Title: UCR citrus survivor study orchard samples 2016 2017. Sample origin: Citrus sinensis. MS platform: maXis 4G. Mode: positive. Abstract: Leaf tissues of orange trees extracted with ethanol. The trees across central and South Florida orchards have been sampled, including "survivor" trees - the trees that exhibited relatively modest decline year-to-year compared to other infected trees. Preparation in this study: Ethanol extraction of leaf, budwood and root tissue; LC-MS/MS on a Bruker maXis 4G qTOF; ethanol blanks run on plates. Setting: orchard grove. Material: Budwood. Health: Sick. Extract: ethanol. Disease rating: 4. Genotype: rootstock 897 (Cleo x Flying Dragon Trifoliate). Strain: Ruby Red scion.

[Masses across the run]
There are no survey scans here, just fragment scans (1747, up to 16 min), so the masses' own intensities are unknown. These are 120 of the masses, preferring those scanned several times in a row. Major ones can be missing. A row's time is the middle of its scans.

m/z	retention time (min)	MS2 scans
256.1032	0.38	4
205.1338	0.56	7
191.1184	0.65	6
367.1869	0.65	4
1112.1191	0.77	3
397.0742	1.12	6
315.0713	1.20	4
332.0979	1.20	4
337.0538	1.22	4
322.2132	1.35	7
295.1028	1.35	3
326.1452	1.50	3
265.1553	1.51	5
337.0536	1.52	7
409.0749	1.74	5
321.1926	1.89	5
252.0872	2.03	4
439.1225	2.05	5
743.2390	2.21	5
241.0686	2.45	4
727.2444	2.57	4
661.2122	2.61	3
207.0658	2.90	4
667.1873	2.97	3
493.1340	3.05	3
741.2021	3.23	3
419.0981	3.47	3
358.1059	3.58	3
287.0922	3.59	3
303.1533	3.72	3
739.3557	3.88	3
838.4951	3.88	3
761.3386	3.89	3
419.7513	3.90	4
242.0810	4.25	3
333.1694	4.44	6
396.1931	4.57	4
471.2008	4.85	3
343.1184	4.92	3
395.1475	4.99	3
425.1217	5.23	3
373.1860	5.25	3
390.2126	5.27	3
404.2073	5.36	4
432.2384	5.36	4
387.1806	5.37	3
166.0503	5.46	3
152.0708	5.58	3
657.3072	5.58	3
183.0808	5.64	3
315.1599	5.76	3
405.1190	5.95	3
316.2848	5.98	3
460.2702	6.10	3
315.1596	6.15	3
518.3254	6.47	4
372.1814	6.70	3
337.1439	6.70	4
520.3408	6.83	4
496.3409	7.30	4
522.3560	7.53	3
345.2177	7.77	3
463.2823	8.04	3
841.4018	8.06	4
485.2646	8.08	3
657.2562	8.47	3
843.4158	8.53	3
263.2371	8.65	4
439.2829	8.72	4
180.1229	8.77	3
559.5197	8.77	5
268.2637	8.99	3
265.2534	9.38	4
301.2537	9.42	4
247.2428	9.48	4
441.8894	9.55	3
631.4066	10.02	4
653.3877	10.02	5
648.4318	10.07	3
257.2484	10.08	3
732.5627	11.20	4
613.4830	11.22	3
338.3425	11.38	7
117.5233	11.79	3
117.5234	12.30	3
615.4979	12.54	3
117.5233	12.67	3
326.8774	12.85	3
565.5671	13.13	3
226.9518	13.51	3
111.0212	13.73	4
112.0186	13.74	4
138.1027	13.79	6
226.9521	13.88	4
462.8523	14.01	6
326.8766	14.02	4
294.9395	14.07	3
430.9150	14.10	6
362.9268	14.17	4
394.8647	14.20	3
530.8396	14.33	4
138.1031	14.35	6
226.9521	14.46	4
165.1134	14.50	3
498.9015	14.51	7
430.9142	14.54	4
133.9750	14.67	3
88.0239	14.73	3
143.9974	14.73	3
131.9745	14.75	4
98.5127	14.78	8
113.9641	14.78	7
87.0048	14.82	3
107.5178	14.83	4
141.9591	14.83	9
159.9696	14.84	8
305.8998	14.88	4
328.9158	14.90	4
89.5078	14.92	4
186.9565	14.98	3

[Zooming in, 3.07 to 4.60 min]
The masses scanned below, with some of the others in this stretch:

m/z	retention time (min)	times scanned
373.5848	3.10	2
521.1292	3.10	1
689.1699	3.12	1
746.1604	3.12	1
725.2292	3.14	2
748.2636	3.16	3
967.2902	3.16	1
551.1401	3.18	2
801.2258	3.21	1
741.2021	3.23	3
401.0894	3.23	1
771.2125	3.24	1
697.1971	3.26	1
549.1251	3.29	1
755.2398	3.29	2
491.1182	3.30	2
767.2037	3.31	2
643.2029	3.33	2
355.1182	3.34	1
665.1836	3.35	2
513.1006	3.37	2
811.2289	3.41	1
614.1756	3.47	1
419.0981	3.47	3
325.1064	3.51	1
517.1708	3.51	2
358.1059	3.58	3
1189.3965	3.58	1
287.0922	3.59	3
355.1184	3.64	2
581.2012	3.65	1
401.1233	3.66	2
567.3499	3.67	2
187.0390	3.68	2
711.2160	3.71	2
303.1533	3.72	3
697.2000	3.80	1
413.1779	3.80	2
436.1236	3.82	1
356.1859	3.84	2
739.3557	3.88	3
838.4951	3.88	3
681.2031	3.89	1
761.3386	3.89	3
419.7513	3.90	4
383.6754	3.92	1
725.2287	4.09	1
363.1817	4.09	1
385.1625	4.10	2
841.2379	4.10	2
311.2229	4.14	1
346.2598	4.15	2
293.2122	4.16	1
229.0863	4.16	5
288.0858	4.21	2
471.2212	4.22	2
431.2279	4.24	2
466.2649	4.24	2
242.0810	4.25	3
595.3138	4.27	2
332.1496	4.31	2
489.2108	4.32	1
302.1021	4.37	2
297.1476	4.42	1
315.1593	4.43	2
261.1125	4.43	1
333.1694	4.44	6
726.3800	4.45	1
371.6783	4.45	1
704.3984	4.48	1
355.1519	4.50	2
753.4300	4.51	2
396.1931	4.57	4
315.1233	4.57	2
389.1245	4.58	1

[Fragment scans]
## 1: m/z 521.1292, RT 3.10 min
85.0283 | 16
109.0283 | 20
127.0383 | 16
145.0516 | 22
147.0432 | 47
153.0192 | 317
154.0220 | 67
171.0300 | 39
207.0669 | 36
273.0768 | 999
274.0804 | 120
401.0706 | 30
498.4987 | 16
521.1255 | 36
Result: The ion is C24H25O13+. Confidence 1.00. Likely class: Flavonoids.
Fragment ions:
  521.1255 = C24H25O13+ precursor
  273.0768 = C15H13O5+
  153.0192 = C7H5O4+

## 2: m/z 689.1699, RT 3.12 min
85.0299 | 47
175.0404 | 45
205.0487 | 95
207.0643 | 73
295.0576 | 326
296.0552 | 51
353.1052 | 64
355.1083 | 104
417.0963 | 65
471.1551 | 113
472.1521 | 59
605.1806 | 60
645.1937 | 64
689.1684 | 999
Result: The ion is C30H34NaO17+. Confidence 0.90.
Fragment ions:
  689.1684 = C30H34NaO17+ precursor
  417.0963 = C22H18NaO7+
  296.0552 = C13H12O8+•
  295.0576 = C15H12NaO5+
  207.0643 = C9H12NaO4+
  205.0487 = C9H10NaO4+
  175.0404 = C10H7O3+

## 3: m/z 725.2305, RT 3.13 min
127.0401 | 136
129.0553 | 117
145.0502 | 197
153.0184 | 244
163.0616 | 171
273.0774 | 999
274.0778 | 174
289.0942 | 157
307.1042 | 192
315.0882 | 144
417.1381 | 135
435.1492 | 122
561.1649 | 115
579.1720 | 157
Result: Formula C33H40O18, ion [M+H]+. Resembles Melitidin (CC1OC(OC2C(Oc3cc(O)c4c(c3)OC(c3ccc(O)cc3)CC4=O)OC(COC(=O)CC(C)(O)CC(=O)O)C(O)C2O)C(O)C(O)C1O) but not peak for peak; possibly an isomer.
Fragment ions:
  435.1492 = C18H27O12+
  315.0882 = C17H15O6+
  307.1042 = C12H19O9+
  289.0942 = C12H17O8+
  273.0774 = C15H13O5+
  163.0616 = C6H11O5+
  145.0502 = C6H9O4+
  129.0553 = C6H9O3+
  127.0401 = C6H7O3+

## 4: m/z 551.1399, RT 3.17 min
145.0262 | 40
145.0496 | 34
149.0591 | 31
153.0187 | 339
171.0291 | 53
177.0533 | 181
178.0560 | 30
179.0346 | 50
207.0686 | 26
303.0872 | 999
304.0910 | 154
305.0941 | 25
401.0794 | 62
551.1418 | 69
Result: C25H27O14+; most likely C25H26O14 as [M+H]+. No structure assigned. Confidence 0.93. Likely class: Flavonoids.
Chance of each structure for C25H26O14 [M+H]+:
  COc1ccc(C2CC(=O)c3c(O)cc(OC4OC(COC(=O)CC(=O)O)C(O)C(O)C4O)cc3O2)cc1O (in silico), p=19%
  something else, p=81%
Fragment ions:
  551.1418 = C25H27O14+ precursor
  303.0872 = C16H15O6+
  179.0346 = C9H7O4+
  171.0291 = C7H7O5+
  153.0187 = C7H5O4+

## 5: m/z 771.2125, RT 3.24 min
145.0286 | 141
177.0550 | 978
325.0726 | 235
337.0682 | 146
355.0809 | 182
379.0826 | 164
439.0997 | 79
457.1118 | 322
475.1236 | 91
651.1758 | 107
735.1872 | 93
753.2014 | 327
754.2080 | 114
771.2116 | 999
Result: The ion is C37H39O18+. Confidence 1.00.
Fragment ions:
  771.2116 = C37H39O18+ precursor
  753.2014 = C37H37O17+ loss of H2O
  651.1758 = C33H31O14+
  475.1236 = C23H23O11+
  379.0826 = C21H15O7+
  355.0809 = C19H15O7+
  325.0726 = C18H13O6+
  177.0550 = C10H9O3+
  145.0286 = C9H5O2+

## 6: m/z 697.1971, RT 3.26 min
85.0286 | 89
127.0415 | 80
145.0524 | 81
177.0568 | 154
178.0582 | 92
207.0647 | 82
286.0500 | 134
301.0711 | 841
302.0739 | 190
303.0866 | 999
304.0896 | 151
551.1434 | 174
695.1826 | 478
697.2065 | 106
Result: C31H37O18+; most likely C31H36O18 as [M+H]+. No structure assigned. Confidence 0.95. Likely class: Flavonoids.
Chance of each structure for C31H36O18 [M+H]+:
  COc1ccc(C2CC(=O)c3c(O)cc(OC4OC(COC(=O)CC(=O)O)C(O)C(O)C4OC4OC(C)C(O)C(O)C4O)cc3O2)cc1O (in silico), p=15%
  COc1cc(C2CC(=O)c3c(O)cc(OC4OC(COC(=O)CC(=O)O)C(O)C(O)C4OC4OC(C)C(O)C(O)C4O)cc3O2)ccc1O (in silico), p=4%
  something else, p=81%
Fragment ions:
  697.2065 = C31H37O18+ precursor
  551.1434 = C25H27O14+
  303.0866 = C16H15O6+
  301.0711 = C16H13O6+
  85.0286 = C4H5O2+

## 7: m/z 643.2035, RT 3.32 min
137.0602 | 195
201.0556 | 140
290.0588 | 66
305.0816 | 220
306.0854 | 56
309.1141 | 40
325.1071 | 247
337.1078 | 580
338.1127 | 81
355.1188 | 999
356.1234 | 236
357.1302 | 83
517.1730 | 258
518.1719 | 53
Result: The ion is C32H35O14+. Confidence 0.98.
Fragment ions:
  517.1730 = C26H29O11+
  355.1188 = C20H19O6+
  337.1078 = C20H17O5+
  325.1071 = C19H17O5+
  309.1141 = C19H17O4+
  305.0816 = C19H13O4+
  201.0556 = C12H9O3+
  137.0602 = C8H9O2+

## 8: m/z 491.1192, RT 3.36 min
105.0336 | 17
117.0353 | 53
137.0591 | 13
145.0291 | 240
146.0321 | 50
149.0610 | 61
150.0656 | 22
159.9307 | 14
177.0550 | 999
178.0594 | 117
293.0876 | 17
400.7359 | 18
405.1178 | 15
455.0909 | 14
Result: The ion is C23H23O12+. Confidence 0.98. Likely class: Cinnamic acids and derivatives.
Fragment ions:
  177.0550 = C10H9O3+
  149.0610 = C9H9O2+
  145.0291 = C9H5O2+

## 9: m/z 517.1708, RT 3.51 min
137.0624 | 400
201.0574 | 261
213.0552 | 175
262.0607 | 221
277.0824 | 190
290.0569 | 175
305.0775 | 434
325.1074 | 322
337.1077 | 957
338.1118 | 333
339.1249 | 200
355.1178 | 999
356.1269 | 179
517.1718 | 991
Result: The ion is C26H29O11+. Confidence 0.99. Likely class: 2-arylbenzofuran flavonoids.
Fragment ions:
  517.1718 = C26H29O11+ precursor
  356.1269 = C20H20O6+•
  355.1178 = C20H19O6+
  339.1249 = C20H19O5+
  337.1077 = C20H17O5+
  325.1074 = C19H17O5+
  290.0569 = C18H10O4+•
  213.0552 = C13H9O3+

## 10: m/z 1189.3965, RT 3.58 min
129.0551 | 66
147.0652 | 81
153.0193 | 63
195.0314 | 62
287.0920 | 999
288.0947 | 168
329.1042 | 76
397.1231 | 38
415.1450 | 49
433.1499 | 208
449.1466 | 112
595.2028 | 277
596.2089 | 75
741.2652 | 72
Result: Tentative composition C56H69O28+. Confidence 0.59.
Fragment ions:
  449.1466 = C22H25O10+
  433.1499 = C22H25O9+
  415.1450 = C15H27O13+
  329.1042 = C18H17O6+
  287.0920 = C16H15O5+
  153.0193 = C7H5O4+
  147.0652 = C6H11O4+
  129.0551 = C6H9O3+

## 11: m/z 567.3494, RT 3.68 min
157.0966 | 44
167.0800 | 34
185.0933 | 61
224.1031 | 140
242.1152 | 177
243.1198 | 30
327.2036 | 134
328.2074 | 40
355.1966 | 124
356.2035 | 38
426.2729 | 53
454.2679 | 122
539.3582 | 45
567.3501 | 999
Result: C27H47N6O7+; most likely C27H46N6O7 as [M+H]+. No structure assigned. Confidence 0.96. Likely class: Carboxylic acids and derivatives.
Chance of each structure for C27H46N6O7 [M+H]+:
  Cyclo(glycylleucylvalylleucylprolylseryl), CC(C)CC1N=C(O)C(C(C)C)N=C(O)C(CC(C)C)N=C(O)CN=C(O)C(CO)N=C(O)C2CCCN2C1=O, p=9%
  CCC(C)C1NC(=O)CNC(=O)C(CO)NC(=O)C2CCCN2C(=O)C(C(C)CC)NC(=O)C(C(C)C)NC1=O (in silico), p=6%
  something else, p=85%
Fragment ions:
  567.3501 = C27H47N6O7+ precursor
  539.3582 = C26H47N6O6+ loss of CO
  454.2679 = C21H36N5O6+
  426.2729 = C20H36N5O5+
  355.1966 = C11H27N6O7+
  327.2036 = C15H27N4O4+
  242.1152 = C10H16N3O4+
  224.1031 = C10H14N3O3+
  185.0933 = C8H13N2O3+

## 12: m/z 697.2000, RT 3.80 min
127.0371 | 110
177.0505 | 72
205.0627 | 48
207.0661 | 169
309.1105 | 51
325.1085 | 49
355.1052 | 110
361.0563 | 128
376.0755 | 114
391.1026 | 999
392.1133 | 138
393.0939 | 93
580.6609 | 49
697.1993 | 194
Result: C31H37O18+; most likely C31H36O18 as [M+H]+. No structure assigned. Confidence 0.81.
Chance of each structure for C31H36O18 [M+H]+:
  COc1cc(-c2oc3c(OC)c(O)c(OC)c(OC)c3c(=O)c2OC2OC(COC(=O)CC(C)(O)CC(=O)O)C(O)C(O)C2O)ccc1O, p=38%
  something else, p=62%
Fragment ions:
  697.1993 = C31H37O18+ precursor
  392.1133 = C19H20O9+•
  391.1026 = C19H19O9+
  361.0563 = C17H13O9+
  355.1052 = C16H19O9+
  325.1085 = C19H17O5+
  207.0661 = C11H11O4+

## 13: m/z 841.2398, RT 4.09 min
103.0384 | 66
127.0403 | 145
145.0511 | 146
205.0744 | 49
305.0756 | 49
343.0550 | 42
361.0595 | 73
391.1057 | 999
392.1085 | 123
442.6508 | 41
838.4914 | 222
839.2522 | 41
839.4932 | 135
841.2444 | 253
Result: Tentative composition C37H45O22+. A better scan would help confirm this. Confidence 0.79.
Fragment ions:
  841.2444 = C37H45O22+ precursor
  391.1057 = C19H19O9+
  127.0403 = C6H7O3+
  103.0384 = C4H7O3+

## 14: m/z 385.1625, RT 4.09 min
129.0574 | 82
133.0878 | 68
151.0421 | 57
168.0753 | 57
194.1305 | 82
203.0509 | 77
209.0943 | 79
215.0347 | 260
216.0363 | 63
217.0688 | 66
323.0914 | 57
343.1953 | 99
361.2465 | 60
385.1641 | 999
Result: Tentative composition C20H26NaO6+. Confidence 0.89.
Chance of each structure for C20H26O6 [M+Na]+:
  COc1c(OCC=C(C)CCC(O)C(C)(C)O)ccc2ccc(=O)oc12, p=11%
  CCCCCC(O)=C(O)C(C)(C)Oc1cc2oc(=O)ccc2cc1OC, p=7%
  COc1cc2ccc(=O)oc2cc1OCC=C(C)C(O)CCC(C)(C)O, p=4%
  something else, p=78%
Fragment ions:
  385.1641 = C20H26NaO6+ precursor
  217.0688 = C7H14NaO6+
  215.0347 = C12H7O4+
  209.0943 = C13H14NaO+
  194.1305 = C12H18O2+•

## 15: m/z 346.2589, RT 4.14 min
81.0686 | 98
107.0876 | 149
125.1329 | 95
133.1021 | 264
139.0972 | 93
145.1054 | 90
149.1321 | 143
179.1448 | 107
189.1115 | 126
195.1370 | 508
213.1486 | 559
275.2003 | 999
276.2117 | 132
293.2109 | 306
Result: The ion is C18H36NO5+. Confidence 0.99.
Fragment ions:
  293.2109 = C18H29O3+ loss of 2 H2O + NH3
  275.2003 = C18H27O2+
  213.1486 = C12H21O3+
  149.1321 = C11H17+
  133.1021 = C10H13+
  125.1329 = C9H17+

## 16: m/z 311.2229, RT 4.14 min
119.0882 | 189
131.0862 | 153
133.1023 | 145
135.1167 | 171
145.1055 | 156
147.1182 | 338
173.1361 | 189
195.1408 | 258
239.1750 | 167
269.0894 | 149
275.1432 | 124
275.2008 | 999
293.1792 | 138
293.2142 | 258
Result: The ion is C18H31O4+. Confidence 0.98.
Fragment ions:
  275.2008 = C18H27O2+ loss of 2 H2O
  147.1182 = C11H15+
  135.1167 = C10H15+
  133.1023 = C10H13+
  131.0862 = C10H11+

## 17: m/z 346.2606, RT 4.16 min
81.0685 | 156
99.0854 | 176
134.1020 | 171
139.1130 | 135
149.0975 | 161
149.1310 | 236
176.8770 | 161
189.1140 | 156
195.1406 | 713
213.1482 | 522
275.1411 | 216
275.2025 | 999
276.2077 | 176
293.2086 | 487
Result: Tentative composition C18H36NO5+. Some main peaks are unassigned, so the spectrum may be mixed.

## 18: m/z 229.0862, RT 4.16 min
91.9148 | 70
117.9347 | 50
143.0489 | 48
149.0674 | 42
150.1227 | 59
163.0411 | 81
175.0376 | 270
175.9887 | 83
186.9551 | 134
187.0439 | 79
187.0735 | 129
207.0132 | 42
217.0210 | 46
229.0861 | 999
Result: The ion is C14H13O3+. A better scan would help confirm this.

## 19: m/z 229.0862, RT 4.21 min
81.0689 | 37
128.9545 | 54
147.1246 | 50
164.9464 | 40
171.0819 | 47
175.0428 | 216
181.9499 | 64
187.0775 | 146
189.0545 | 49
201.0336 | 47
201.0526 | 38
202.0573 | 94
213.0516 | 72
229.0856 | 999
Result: Tentative composition C14H13O3+.

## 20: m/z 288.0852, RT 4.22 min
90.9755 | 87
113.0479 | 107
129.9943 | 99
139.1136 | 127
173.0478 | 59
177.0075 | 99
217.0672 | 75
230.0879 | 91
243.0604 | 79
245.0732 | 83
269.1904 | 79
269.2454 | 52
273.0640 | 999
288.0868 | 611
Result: C15H14NO5+; most likely C15H13NO5 as [M+H]+. No structure assigned. A better scan would help confirm this. Confidence 0.79.
Fragment ions:
  288.0868 = C15H14NO5+ precursor
  273.0640 = C14H11NO5+•

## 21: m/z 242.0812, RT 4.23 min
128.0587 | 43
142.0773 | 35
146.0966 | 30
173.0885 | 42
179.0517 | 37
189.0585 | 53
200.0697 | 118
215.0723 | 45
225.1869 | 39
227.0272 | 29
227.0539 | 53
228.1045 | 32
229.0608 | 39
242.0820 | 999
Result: Tentative composition C14H12NO3+. A better scan would help confirm this.

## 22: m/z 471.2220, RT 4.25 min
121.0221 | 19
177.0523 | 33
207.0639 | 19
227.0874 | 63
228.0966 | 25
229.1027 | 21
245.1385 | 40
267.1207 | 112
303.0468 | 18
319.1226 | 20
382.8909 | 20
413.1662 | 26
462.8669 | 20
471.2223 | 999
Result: Tentative composition C21H36NaO10+. A better scan would help confirm this.

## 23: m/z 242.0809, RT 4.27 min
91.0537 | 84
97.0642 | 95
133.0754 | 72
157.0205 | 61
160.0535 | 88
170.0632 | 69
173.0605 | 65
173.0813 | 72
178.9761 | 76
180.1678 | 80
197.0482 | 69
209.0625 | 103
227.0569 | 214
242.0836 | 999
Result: Tentative composition C14H12NO3+. A better scan would help confirm this.

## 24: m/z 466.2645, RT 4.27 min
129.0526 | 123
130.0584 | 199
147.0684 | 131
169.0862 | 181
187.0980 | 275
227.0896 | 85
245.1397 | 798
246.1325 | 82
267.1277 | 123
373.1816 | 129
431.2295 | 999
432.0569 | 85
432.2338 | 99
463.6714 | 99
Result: C21H40NO10+; most likely C21H36O10 as [M+NH4]+. No structure assigned. A better scan would help confirm this. Confidence 0.86.
Fragment ions:
  431.2295 = C21H35O9+ loss of H2O + NH3
  245.1397 = C12H21O5+
  187.0980 = C9H15O4+
  169.0862 = C9H13O3+

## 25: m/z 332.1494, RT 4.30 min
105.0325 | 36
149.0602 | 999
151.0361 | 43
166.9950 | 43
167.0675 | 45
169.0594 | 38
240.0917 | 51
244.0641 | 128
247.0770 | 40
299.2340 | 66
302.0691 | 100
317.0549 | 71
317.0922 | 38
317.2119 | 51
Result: Tentative composition C18H22NO5+. Confidence 0.87.
Fragment ions:
  149.0602 = C9H9O2+

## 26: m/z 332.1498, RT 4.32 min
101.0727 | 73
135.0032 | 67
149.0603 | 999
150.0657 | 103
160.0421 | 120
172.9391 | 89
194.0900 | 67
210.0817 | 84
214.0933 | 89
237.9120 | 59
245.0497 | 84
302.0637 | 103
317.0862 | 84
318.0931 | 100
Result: Tentative composition C18H22NO5+. Confidence 0.89.
Fragment ions:
  149.0603 = C9H9O2+

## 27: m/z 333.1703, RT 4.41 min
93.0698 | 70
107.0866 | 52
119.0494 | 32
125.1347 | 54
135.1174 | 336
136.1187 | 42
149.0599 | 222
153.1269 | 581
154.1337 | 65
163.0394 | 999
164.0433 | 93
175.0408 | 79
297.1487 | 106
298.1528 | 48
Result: Tentatively Marmin, CC(=CCOc1ccc2ccc(=O)oc2c1)CCC(O)C(C)(C)O (C19H24O5, [M+H]+). Confidence 0.64.
Chance of each structure for C19H24O5 [M+H]+:
  Marmin, CC(=CCOc1ccc2ccc(=O)oc2c1)CCC(O)C(C)(C)O, p=64%
  something else, p=36%
Fragment ions:
  297.1487 = C19H21O3+ loss of 2 H2O
  163.0394 = C9H7O3+
  153.1269 = C10H17O+
  149.0599 = C9H9O2+
  135.1174 = C10H15+
  107.0866 = C8H11+
  93.0698 = C7H9+

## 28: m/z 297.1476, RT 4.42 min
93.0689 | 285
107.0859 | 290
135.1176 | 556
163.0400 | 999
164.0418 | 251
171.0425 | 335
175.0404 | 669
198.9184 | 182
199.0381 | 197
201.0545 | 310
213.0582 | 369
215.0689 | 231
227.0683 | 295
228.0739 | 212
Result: Elutes with scan 27, and together they fit one molecule, C19H24O5, as [M+H]+ there and [M+H-2H2O]+ here. So this ion is probably C19H21O3+.

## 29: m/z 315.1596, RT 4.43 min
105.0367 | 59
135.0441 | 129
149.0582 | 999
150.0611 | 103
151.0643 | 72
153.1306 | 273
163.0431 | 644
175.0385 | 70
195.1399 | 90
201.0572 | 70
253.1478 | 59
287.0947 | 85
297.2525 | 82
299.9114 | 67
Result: Elutes with scan 27, and together they fit one molecule, C19H24O5, as [M+H]+ there and [M+H-H2O]+ here. The ion is then C19H23O4+.

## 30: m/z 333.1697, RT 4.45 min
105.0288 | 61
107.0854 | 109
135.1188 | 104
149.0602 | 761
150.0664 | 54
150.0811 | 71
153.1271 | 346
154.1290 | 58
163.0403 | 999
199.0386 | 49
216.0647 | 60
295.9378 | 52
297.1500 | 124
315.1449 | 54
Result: C19H25O5+; most likely C19H24O5 as [M+H]+. No structure assigned. Confidence 0.79.
Chance of each structure for C19H24O5 [M+H]+:
  Marmin, CC(=CCOc1ccc2ccc(=O)oc2c1)CCC(O)C(C)(C)O, p=15%
  something else, p=85%
Fragment ions:
  297.1500 = C19H21O3+ loss of 2 H2O
  163.0403 = C9H7O3+
  153.1271 = C10H17O+
  149.0602 = C9H9O2+
  107.0854 = C8H11+

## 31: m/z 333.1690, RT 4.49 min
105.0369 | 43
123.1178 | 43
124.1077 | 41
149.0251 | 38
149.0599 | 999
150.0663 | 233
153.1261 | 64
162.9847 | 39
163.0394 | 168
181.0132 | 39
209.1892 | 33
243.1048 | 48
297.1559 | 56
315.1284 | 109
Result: Tentative composition C19H25O5+. A better scan would help confirm this. Confidence 0.81.
Fragment ions:
  163.0394 = C9H7O3+
  149.0599 = C9H9O2+
  123.1178 = C9H15+

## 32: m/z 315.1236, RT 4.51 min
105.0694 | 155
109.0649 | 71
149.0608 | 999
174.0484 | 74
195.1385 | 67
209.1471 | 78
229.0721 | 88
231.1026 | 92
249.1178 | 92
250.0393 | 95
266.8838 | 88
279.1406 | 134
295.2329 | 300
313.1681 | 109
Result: Tentative composition C18H19O5+. Confidence 0.79.
Chance of each structure for C18H18O5 [M+H]+:
  Diethylene glycol dibenzoate, O=C(OCCOCCOC(=O)c1ccccc1)c1ccccc1, p=11%
  something else, p=89%
Fragment ions:
  231.1026 = C14H15O3+ loss of C4H4O2
  149.0608 = C9H9O2+
  109.0649 = C7H9O+
  105.0694 = C8H9+

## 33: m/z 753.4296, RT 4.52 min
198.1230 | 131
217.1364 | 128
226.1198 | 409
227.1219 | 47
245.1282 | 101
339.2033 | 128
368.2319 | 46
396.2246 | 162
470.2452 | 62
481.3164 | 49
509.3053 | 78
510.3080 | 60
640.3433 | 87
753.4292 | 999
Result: C38H57N8O8+; most likely C38H56N8O8 as [M+H]+. No structure assigned. Confidence 0.95. Likely class: Carboxylic acids and derivatives.
Fragment ions:
  753.4292 = C38H57N8O8+ precursor
  470.2452 = C29H32N3O3+
  396.2246 = C18H30N5O5+
  226.1198 = C10H16N3O3+
  198.1230 = C7H14N6O+•

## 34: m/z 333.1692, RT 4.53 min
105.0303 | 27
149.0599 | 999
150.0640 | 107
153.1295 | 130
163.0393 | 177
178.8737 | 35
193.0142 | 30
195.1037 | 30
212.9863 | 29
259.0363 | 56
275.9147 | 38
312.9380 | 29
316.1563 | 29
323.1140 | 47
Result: Tentative composition C19H25O5+. A better scan would help confirm this. Confidence 0.81.
Fragment ions:
  163.0393 = C9H7O3+
  149.0599 = C9H9O2+

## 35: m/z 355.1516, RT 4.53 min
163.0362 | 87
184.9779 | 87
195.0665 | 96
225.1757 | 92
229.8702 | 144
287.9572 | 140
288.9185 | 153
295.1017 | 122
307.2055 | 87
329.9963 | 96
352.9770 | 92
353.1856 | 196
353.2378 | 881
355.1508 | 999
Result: Comes out with scan 27, and together they fit one molecule, C19H24O5, as [M+H]+ there and [M+Na]+ here. That would make the ion C19H24NaO5+.

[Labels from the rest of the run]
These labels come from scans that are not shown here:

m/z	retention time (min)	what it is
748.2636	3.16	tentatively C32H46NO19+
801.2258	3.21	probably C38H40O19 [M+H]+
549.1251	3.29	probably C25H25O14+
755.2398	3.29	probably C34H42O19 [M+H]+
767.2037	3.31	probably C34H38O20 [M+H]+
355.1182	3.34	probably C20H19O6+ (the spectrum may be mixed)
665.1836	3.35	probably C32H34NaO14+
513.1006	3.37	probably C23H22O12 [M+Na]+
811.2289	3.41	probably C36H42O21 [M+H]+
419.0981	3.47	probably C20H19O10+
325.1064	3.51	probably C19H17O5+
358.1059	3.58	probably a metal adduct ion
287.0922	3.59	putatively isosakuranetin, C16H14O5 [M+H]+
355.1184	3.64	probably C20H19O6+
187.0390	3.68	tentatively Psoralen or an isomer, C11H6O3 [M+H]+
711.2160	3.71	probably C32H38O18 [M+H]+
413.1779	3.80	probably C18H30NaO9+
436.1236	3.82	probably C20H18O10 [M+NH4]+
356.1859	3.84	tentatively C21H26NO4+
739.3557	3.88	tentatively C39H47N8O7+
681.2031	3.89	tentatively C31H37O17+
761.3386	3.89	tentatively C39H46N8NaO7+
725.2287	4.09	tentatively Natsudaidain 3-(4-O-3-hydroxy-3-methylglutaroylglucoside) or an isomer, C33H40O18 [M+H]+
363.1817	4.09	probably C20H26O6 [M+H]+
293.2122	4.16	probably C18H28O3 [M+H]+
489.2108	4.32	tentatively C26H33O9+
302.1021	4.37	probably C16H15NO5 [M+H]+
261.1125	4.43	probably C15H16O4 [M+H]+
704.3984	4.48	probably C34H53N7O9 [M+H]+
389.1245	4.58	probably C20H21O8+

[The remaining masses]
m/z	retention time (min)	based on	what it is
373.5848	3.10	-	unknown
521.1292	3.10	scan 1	C24H25O13+
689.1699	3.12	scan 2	C30H34NaO17+
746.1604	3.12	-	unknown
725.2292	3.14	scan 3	tentatively Melitidin or an isomer, C33H40O18 [M+H]+
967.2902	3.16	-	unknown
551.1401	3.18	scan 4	probably C25H26O14 [M+H]+
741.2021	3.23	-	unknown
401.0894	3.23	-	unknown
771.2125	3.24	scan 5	C37H39O18+
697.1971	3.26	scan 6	probably C31H36O18 [M+H]+
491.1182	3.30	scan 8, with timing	probably [M+H]+ of the molecule that gives 513.1006 (C23H22O12)
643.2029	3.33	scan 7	C32H35O14+
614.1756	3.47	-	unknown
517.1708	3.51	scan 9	C26H29O11+
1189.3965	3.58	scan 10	tentatively C56H69O28+
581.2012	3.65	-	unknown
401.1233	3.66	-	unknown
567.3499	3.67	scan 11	probably C27H46N6O7 [M+H]+
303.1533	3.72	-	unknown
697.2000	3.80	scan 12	probably C31H36O18 [M+H]+
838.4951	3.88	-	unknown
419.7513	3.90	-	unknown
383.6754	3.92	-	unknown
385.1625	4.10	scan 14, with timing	probably [M+Na]+ of the molecule that gives 363.1817 (C20H26O6)
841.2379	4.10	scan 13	tentatively C37H45O22+
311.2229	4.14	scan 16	C18H31O4+
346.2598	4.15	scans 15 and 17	C18H36NO5+
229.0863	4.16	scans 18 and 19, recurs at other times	probably C14H13O3+ (perhaps background, or a peak's tail)
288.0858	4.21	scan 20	probably C15H13NO5 [M+H]+
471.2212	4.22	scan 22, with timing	probably [M+Na]+ of the molecule that gives 466.2649 (C21H36O10)
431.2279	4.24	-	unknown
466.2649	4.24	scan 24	probably C21H36O10 [M+NH4]+
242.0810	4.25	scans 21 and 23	tentatively C14H12NO3+
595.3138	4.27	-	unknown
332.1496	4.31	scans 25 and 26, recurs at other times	tentatively C18H22NO5+ (perhaps background, or a peak's tail)
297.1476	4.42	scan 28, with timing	probably [M+H-2H2O]+ of the molecule that gives 333.1694 (tentatively Marmin)
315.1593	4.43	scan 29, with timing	probably [M+H-H2O]+ of the molecule that gives 333.1694 (tentatively Marmin)
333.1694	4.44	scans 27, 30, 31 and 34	tentatively Marmin, C19H24O5 [M+H]+
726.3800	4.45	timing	probably [M+Na]+ of the molecule that gives 704.3984 (C34H53N7O9)
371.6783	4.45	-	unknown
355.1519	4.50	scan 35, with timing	probably [M+Na]+ of the molecule that gives 333.1694 (tentatively Marmin)
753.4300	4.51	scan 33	probably C38H56N8O8 [M+H]+
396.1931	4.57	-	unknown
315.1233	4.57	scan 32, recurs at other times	tentatively C18H19O5+ (perhaps background, or a peak's tail)

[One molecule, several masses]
- At 3.37 min, 2 masses probably come from one molecule, C23H22O12: 513.1006 [M+Na]+ and 491.1182 [M+H]+.
- At 4.09 min, 2 masses probably come from one molecule, C20H26O6: 363.1817 [M+H]+ and 385.1625 [M+Na]+.
- At 4.24 min, 2 masses probably come from one molecule, C21H36O10: 466.2649 [M+NH4]+ and 471.2212 [M+Na]+.
- At 4.44 min, 4 masses probably come from one molecule, tentatively Marmin (C19H24O5): 333.1694 [M+H]+, 355.1519 [M+Na]+, 315.1593 [M+H-H2O]+ and 297.1476 [M+H-2H2O]+.
- At 4.48 min, 2 masses probably come from one molecule, C34H53N7O9: 704.3984 [M+H]+ and 726.3800 [M+Na]+.